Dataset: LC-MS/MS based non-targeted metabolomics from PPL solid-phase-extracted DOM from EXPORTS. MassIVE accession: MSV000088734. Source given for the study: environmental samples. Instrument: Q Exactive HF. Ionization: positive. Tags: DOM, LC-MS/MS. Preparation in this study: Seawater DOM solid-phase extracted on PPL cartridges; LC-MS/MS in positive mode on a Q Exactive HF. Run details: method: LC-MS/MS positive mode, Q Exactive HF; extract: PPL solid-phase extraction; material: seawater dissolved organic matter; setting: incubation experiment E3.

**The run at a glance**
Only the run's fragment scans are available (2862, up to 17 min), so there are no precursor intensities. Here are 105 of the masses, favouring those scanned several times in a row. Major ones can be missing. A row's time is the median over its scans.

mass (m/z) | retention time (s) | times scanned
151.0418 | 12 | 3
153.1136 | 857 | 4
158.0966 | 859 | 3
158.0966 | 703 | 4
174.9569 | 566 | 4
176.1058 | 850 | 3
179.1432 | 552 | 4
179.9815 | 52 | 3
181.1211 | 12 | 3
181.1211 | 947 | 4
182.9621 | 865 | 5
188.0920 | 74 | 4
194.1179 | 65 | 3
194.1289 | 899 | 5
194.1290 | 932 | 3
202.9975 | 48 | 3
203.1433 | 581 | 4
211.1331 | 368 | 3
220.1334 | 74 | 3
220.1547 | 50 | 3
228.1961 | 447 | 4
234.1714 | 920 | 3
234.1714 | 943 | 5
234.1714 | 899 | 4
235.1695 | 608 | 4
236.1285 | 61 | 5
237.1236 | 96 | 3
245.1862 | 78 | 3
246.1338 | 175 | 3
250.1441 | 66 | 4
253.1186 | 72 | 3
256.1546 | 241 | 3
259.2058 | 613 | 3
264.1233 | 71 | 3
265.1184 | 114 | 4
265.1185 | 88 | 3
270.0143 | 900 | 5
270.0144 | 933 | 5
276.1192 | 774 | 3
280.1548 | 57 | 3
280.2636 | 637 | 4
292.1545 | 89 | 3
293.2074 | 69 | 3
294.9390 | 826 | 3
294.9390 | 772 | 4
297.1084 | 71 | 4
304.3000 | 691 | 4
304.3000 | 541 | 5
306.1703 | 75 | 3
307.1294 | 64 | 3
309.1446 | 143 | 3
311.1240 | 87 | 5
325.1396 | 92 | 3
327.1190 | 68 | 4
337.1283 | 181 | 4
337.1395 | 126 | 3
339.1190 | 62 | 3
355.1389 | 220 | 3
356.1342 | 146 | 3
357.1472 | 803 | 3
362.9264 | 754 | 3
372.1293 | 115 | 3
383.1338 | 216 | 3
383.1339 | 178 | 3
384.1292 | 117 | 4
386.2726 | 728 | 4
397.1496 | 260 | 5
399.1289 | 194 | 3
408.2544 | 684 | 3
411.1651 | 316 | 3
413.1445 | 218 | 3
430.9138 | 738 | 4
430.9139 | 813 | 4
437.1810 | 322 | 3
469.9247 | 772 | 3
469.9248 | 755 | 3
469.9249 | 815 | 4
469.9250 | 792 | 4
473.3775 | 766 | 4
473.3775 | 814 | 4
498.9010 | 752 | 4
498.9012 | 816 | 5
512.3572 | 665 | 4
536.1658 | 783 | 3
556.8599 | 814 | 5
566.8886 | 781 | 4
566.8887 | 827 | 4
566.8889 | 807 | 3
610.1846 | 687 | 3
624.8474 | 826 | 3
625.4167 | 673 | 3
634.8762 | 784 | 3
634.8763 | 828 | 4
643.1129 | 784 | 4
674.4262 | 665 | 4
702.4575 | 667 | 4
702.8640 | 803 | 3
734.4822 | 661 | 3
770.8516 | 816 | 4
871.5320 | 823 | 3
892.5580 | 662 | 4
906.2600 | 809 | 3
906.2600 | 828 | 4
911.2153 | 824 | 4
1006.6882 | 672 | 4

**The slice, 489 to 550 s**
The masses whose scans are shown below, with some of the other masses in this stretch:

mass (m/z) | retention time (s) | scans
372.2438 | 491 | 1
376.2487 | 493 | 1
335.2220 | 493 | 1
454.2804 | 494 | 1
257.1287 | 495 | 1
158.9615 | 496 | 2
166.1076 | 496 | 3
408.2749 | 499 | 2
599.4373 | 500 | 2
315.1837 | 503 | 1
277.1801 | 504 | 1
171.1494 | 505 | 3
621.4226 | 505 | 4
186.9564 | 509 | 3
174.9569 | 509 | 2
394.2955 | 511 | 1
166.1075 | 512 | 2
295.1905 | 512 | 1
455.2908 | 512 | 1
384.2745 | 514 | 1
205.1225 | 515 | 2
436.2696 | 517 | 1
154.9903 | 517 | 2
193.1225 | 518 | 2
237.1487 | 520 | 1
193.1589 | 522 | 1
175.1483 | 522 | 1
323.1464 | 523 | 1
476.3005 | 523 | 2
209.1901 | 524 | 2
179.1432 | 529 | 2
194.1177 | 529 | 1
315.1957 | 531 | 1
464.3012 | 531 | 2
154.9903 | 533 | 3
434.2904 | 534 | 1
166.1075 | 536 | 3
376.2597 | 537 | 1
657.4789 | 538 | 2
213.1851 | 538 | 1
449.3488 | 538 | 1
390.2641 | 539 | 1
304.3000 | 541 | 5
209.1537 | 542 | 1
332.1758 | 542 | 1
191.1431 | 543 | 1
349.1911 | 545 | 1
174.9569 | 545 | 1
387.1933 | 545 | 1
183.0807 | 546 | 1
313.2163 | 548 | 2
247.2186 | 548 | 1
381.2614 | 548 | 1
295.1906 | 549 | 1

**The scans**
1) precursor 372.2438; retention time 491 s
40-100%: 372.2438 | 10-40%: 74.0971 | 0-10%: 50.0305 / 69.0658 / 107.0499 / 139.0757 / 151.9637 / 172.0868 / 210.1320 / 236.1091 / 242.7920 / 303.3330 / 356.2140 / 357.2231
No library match. Ranked ion formulas (unconfirmed): C25H30N3+, score 0.21. Fragments with one fitting formula: 107.0499 C7H7O+, 74.0971 C4H12N+.

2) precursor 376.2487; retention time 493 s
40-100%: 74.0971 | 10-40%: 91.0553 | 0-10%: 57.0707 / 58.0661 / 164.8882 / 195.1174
Ion formula C22H34NO4+; adduct and structure open. Estimated probability 1.00.
Peak formulas, by exact mass: 195.1174 C15H15+ | 91.0553 C7H7+ | 74.0971 C4H12N+ | 58.0661 C3H8N+ | 57.0707 C4H9+

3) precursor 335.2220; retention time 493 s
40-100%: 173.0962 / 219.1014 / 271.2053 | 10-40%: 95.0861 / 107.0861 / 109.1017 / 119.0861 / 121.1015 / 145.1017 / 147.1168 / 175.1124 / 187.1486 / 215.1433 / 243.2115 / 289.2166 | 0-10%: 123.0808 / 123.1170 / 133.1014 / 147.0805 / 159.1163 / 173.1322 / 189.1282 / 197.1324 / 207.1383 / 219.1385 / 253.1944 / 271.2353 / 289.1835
C20H31O4+; most likely C20H30O4 as [M+H]+. No structure assigned. Estimated probability 0.86.
Peak formulas, by exact mass: 289.2166 C19H29O2+ loss of CH2O2 | 243.2115 C18H27+ loss of C2H4O4 | 219.1385 C14H19O2+ | 215.1433 C15H19O+ | 207.1383 C13H19O2+ | 189.1282 C13H17O+ | 187.1486 C14H19+ | 175.1124 C12H15O+ | 173.1322 C13H17+ | 173.0962 C12H13O+ | 147.1168 C11H15+ | 147.0805 C10H11O+ | 145.1017 C11H13+ | 133.1014 C10H13+ | 123.1170 C9H15+ | 123.0808 C8H11O+ | 121.1015 C9H13+ | 119.0861 C9H11+ | 109.1017 C8H13+ | 107.0861 C8H11+ | 95.0861 C7H11+

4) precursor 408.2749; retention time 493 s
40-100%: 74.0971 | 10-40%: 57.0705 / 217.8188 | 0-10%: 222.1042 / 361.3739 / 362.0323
Ion formula probably C23H38NO5+. Another ion of the same compound would help confirm this. Estimated probability 0.77.
Peak formulas, by exact mass: 74.0971 C4H12N+ | 57.0705 C4H9+

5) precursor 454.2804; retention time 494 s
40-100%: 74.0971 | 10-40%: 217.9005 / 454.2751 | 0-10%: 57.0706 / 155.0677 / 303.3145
Ion formula probably C24H40NO7+. Another ion of the same compound would help confirm this. Estimated probability 0.68.
Peak formulas, by exact mass: 74.0971 C4H12N+ | 57.0706 C4H9+

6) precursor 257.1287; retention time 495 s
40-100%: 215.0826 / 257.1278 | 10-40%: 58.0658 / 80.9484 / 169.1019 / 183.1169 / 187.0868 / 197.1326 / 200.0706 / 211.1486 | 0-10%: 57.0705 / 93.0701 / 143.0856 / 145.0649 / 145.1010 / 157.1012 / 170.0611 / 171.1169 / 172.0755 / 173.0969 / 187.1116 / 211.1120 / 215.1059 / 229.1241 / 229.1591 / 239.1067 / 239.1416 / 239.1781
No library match. No confident formula. Neutral losses: C3H6 to 215.0826. Fragments with one fitting formula: 169.1019 C13H13+, 145.0649 C10H9O+, 143.0856 C11H11+, 93.0701 C7H9+, 58.0658 C3H8N+, 57.0705 C4H9+.

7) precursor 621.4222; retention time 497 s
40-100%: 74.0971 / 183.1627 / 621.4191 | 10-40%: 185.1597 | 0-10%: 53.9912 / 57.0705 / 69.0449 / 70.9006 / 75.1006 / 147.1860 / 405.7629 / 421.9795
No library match. Ranked ion formulas (unconfirmed): C33H57N4O7+, score 0.08. Fragments with one fitting formula: 74.0971 C4H12N+.

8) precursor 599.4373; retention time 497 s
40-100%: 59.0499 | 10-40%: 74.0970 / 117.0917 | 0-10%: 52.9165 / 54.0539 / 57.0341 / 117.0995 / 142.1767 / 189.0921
[M+H]+ of C30H62O11; probably PPG (10), CC(O)COC(C)COC(C)COC(C)COC(C)COC(C)COC(C)COC(C)COC(C)COC(C)CO or a near isomer. Estimated probability 0.85. Likely class: Organooxygen compounds.
Chance of each structure for C30H62O11 [M+H]+: PPG (10), CC(O)COC(C)COC(C)COC(C)COC(C)COC(C)COC(C)COC(C)COC(C)COC(C)CO: 0.45 | CC(O)COC(C)COC(C)COC(C)COC(C)COCC(C)OCC(C)OCC(C)OCC(C)OCC(C)O: 0.11 | other: 0.44
Peak formulas, by exact mass: 117.0917 C6H13O2+ | 59.0499 C3H7O+ | 57.0341 C3H5O+

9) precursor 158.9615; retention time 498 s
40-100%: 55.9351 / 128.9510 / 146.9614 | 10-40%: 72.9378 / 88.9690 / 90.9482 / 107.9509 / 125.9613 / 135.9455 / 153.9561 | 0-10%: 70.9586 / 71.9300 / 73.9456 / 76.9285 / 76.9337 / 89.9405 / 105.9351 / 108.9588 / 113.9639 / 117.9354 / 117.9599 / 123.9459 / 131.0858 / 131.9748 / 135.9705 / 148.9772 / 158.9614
Likely salt cluster ion. Estimated probability 0.80.

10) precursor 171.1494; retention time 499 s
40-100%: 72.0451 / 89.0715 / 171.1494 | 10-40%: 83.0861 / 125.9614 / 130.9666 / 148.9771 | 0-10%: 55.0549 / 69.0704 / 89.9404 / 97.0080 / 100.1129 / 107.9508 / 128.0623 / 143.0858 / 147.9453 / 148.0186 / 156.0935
Tentatively 3-Cyclohexyl-1,1-dimethylurea, CN(C)C(=O)NC1CCCCC1 (C9H18N2O, [M+H]+). Estimated probability 0.55.
Chance of each structure for C9H18N2O [M+H]+: 3-Cyclohexyl-1,1-dimethylurea, CN(C)C(=O)NC1CCCCC1: 0.55 | other: 0.45
Peak formulas, by exact mass: 171.1494 C9H19N2O+ (precursor) | 89.0715 C3H9N2O+ loss of C6H10 | 83.0861 C6H11+ loss of C3H8N2O | 72.0451 C3H6NO+ loss of C6H13N | 55.0549 C4H7+

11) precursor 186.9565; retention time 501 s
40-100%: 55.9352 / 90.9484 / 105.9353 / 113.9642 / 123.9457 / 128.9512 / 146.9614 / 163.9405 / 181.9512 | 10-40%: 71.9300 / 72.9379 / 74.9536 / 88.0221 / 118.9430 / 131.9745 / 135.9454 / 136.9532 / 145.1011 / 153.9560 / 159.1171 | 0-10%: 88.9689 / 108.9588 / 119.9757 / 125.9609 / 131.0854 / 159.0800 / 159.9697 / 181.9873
Likely inorganic or metal-containing ion. Estimated probability 0.80.

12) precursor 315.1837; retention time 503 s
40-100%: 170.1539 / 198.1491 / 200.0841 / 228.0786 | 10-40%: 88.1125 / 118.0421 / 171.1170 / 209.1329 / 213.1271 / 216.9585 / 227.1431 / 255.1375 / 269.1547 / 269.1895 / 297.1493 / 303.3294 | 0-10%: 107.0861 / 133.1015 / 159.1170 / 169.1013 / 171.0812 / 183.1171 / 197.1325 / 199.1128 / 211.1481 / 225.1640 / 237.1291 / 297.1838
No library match. No confident formula. Fragments with one fitting formula: 171.1170 C13H15+, 169.1013 C13H13+, 159.1170 C12H15+, 133.1015 C10H13+, 107.0861 C8H11+, 88.1125 C5H14N+.

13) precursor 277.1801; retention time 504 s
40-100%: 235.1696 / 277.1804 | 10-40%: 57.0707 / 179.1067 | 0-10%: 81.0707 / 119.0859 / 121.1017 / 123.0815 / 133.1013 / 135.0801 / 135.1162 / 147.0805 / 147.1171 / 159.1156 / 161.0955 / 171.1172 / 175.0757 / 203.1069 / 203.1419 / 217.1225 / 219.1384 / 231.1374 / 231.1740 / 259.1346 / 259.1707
C17H25O3+; most likely C17H24O3 as [M+H]+. No structure assigned. Estimated probability 0.78.
Chance of each structure for C17H24O3 [M+H]+: (2,6-ditert-butyl-4-formylphenyl) acetate, CC(=O)Oc1c(C(C)(C)C)cc(C=O)cc1C(C)(C)C: 0.20 | (2,4-ditert-butyl-6-formylphenyl) acetate, CC(=O)Oc1c(C=O)cc(C(C)(C)C)cc1C(C)(C)C: 0.05 | (3,6-ditert-butyl-2-formylphenyl) acetate, CC(=O)Oc1c(C(C)(C)C)ccc(C(C)(C)C)c1C=O: 0.03 | CC(=O)OC=C1C=C(C(C)(C)C)C(=O)C(C(C)(C)C)=C1: 0.03 | other: 0.69
Peak formulas, by exact mass: 277.1804 C17H25O3+ (precursor) | 235.1696 C15H23O2+ loss of C2H2O | 217.1225 C14H17O2+ loss of C3H8O | 203.1069 C13H15O2+ loss of C4H10O | 179.1067 C11H15O2+ loss of C6H10O | 171.1172 C13H15+ | 135.0801 C9H11O+ | 133.1013 C10H13+ | 121.1017 C9H13+ | 119.0859 C9H11+ | 57.0707 C4H9+

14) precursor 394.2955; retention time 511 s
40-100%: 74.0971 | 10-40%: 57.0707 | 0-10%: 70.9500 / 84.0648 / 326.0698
Ion formula C23H40NO4+; adduct and structure open. Estimated probability 0.99.
Peak formulas, by exact mass: 74.0971 C4H12N+ | 57.0707 C4H9+

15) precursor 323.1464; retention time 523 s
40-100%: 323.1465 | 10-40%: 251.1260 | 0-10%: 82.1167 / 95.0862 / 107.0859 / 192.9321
Ion formula C15H24NaO6+; adduct and structure open. Estimated probability 0.91.
Peak formulas, by exact mass: 323.1465 C15H24NaO6+ (precursor) | 251.1260 C12H20NaO4+ loss of C3H4O2 | 107.0859 C8H11+ | 95.0862 C7H11+

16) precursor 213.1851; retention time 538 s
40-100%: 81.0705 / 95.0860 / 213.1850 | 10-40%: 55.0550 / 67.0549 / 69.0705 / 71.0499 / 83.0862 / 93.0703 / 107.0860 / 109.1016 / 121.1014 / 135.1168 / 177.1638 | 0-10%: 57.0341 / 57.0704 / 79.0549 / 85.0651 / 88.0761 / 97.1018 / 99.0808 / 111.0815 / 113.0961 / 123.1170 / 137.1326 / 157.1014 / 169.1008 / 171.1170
C13H25O2+; most likely C13H24O2 as [M+H]+. No structure assigned. Estimated probability 0.92.
Peak formulas, by exact mass: 213.1850 C13H25O2+ (precursor) | 177.1638 C13H21+ loss of 2 H2O | 137.1326 C10H17+ loss of C3H8O2 | 135.1168 C10H15+ | 113.0961 C7H13O+ | 109.1016 C8H13+ | 107.0860 C8H11+ | 99.0808 C6H11O+ | 97.1018 C7H13+ | 95.0860 C7H11+ | 93.0703 C7H9+ | 85.0651 C5H9O+ | 83.0862 C6H11+ | 81.0705 C6H9+ | 79.0549 C6H7+ | 71.0499 C4H7O+ | 69.0705 C5H9+ | 67.0549 C5H7+ | 57.0704 C4H9+ | 57.0341 C3H5O+ | 55.0550 C4H7+

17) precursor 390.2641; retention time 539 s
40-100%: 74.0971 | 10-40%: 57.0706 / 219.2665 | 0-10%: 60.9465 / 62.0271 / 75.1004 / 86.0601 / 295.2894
Ion formula C23H36NO4+; adduct and structure open. Estimated probability 0.97.
Peak formulas, by exact mass: 86.0601 C4H8NO+ | 74.0971 C4H12N+ | 57.0706 C4H9+

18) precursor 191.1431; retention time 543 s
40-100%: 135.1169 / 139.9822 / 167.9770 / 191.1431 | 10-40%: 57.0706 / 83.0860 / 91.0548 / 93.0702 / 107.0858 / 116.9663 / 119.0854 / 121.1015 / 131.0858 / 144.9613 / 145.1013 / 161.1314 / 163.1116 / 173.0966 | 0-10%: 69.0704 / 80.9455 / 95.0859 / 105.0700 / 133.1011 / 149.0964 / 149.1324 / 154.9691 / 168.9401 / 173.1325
Ion formula C13H19O+; adduct and structure open. Estimated probability 1.00.
Peak formulas, by exact mass: 191.1431 C13H19O+ (precursor) | 173.1325 C13H17+ loss of H2O | 163.1116 C11H15O+ loss of C2H4 | 149.1324 C11H17+ loss of C2H2O | 149.0964 C10H13O+ loss of C3H6 | 145.1013 C11H13+ loss of C2H6O | 135.1169 C10H15+ loss of C3H4O | 133.1011 C10H13+ loss of C3H6O | 131.0858 C10H11+ loss of C3H8O | 121.1015 C9H13+ loss of C4H6O | 119.0854 C9H11+ loss of C4H8O | 107.0858 C8H11+ loss of C5H8O | 105.0700 C8H9+ loss of C5H10O | 95.0859 C7H11+ loss of C6H8O | 93.0702 C7H9+ loss of C6H10O | 91.0548 C7H7+ | 83.0860 C6H11+ | 69.0704 C5H9+ | 57.0706 C4H9+

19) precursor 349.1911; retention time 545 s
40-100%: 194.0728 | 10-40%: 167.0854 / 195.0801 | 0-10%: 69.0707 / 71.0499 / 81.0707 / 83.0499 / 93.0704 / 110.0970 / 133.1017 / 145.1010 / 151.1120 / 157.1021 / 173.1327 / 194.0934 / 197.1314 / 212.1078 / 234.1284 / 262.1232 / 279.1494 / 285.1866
Ion formula C22H25N2O2+; adduct and structure open. Estimated probability 0.98.
Peak formulas, by exact mass: 279.1494 C18H19N2O+ loss of C4H6O | 262.1232 C18H16NO+ loss of C4H9NO | 234.1284 C17H16N+ | 212.1078 C14H14NO+ | 194.0728 C14H10O+• | 167.0854 C13H11+ | 110.0970 C7H12N+ | 71.0499 C4H7O+

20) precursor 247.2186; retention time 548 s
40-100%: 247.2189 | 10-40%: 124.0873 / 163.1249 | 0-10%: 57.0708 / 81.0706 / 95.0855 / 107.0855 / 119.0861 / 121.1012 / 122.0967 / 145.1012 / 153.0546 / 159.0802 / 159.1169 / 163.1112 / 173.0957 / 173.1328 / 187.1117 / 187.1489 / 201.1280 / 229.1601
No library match. No confident formula. Fragments with one fitting formula: 173.1328 C13H17+, 122.0967 C8H12N+, 121.1012 C9H13+, 119.0861 C9H11+, 107.0855 C8H11+, 95.0855 C7H11+, 81.0706 C6H9+.

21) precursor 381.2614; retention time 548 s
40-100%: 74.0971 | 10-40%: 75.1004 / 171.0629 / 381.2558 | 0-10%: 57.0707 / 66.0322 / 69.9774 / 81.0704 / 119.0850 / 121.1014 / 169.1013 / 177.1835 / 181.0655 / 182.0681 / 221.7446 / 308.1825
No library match. No confident formula. Fragments with one fitting formula: 81.0704 C6H9+, 74.0971 C4H12N+.

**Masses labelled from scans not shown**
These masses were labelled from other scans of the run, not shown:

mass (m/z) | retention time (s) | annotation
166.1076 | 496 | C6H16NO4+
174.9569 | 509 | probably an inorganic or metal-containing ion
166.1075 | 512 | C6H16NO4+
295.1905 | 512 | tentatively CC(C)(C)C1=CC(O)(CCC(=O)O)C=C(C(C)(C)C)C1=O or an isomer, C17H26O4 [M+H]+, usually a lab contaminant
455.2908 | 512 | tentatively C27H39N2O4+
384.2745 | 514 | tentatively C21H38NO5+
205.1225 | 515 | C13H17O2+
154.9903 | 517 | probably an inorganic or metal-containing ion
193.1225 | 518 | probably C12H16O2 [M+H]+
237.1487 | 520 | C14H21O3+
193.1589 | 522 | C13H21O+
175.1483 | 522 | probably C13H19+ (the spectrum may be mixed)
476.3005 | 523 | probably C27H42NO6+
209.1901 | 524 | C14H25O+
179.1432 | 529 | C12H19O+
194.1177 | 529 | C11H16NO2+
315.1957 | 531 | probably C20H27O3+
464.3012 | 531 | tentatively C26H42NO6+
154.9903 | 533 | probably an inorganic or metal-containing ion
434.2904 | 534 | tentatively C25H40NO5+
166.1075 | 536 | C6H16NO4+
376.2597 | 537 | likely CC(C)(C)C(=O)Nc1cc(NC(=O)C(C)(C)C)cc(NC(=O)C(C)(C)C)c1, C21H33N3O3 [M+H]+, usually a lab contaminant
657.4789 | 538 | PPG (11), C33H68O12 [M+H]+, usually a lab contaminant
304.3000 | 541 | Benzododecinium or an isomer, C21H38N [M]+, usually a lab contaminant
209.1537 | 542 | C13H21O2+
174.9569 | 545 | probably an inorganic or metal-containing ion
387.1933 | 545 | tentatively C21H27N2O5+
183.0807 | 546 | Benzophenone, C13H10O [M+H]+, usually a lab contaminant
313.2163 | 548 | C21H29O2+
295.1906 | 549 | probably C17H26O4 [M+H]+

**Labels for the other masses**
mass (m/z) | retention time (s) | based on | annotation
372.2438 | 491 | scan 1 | not assigned
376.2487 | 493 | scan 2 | C22H34NO4+
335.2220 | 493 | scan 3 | probably C20H30O4 [M+H]+
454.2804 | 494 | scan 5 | tentatively C24H40NO7+
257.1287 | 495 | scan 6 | not assigned
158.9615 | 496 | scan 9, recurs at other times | probably a salt cluster ion (perhaps background, or a peak's tail)
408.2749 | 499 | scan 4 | tentatively C23H38NO5+
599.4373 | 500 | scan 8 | likely PPG (10) or an isomer, C30H62O11 [M+H]+, usually a lab contaminant
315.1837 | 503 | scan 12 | not assigned
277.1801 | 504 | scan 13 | probably C17H24O3 [M+H]+
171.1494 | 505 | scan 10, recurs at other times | tentatively 3-Cyclohexyl-1,1-dimethylurea, C9H18N2O [M+H]+ (perhaps background, or a peak's tail)
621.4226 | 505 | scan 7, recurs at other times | not assigned (perhaps background, or a peak's tail)
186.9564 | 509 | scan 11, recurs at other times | probably an inorganic or metal-containing ion (perhaps background, or a peak's tail)
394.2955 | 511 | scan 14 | C23H40NO4+
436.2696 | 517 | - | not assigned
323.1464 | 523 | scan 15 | C15H24NaO6+
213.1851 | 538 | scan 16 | probably C13H24O2 [M+H]+
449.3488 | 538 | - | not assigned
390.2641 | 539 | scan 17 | C23H36NO4+
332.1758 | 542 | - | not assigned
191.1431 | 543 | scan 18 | C13H19O+
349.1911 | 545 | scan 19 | C22H25N2O2+
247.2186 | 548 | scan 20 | not assigned
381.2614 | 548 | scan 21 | not assigned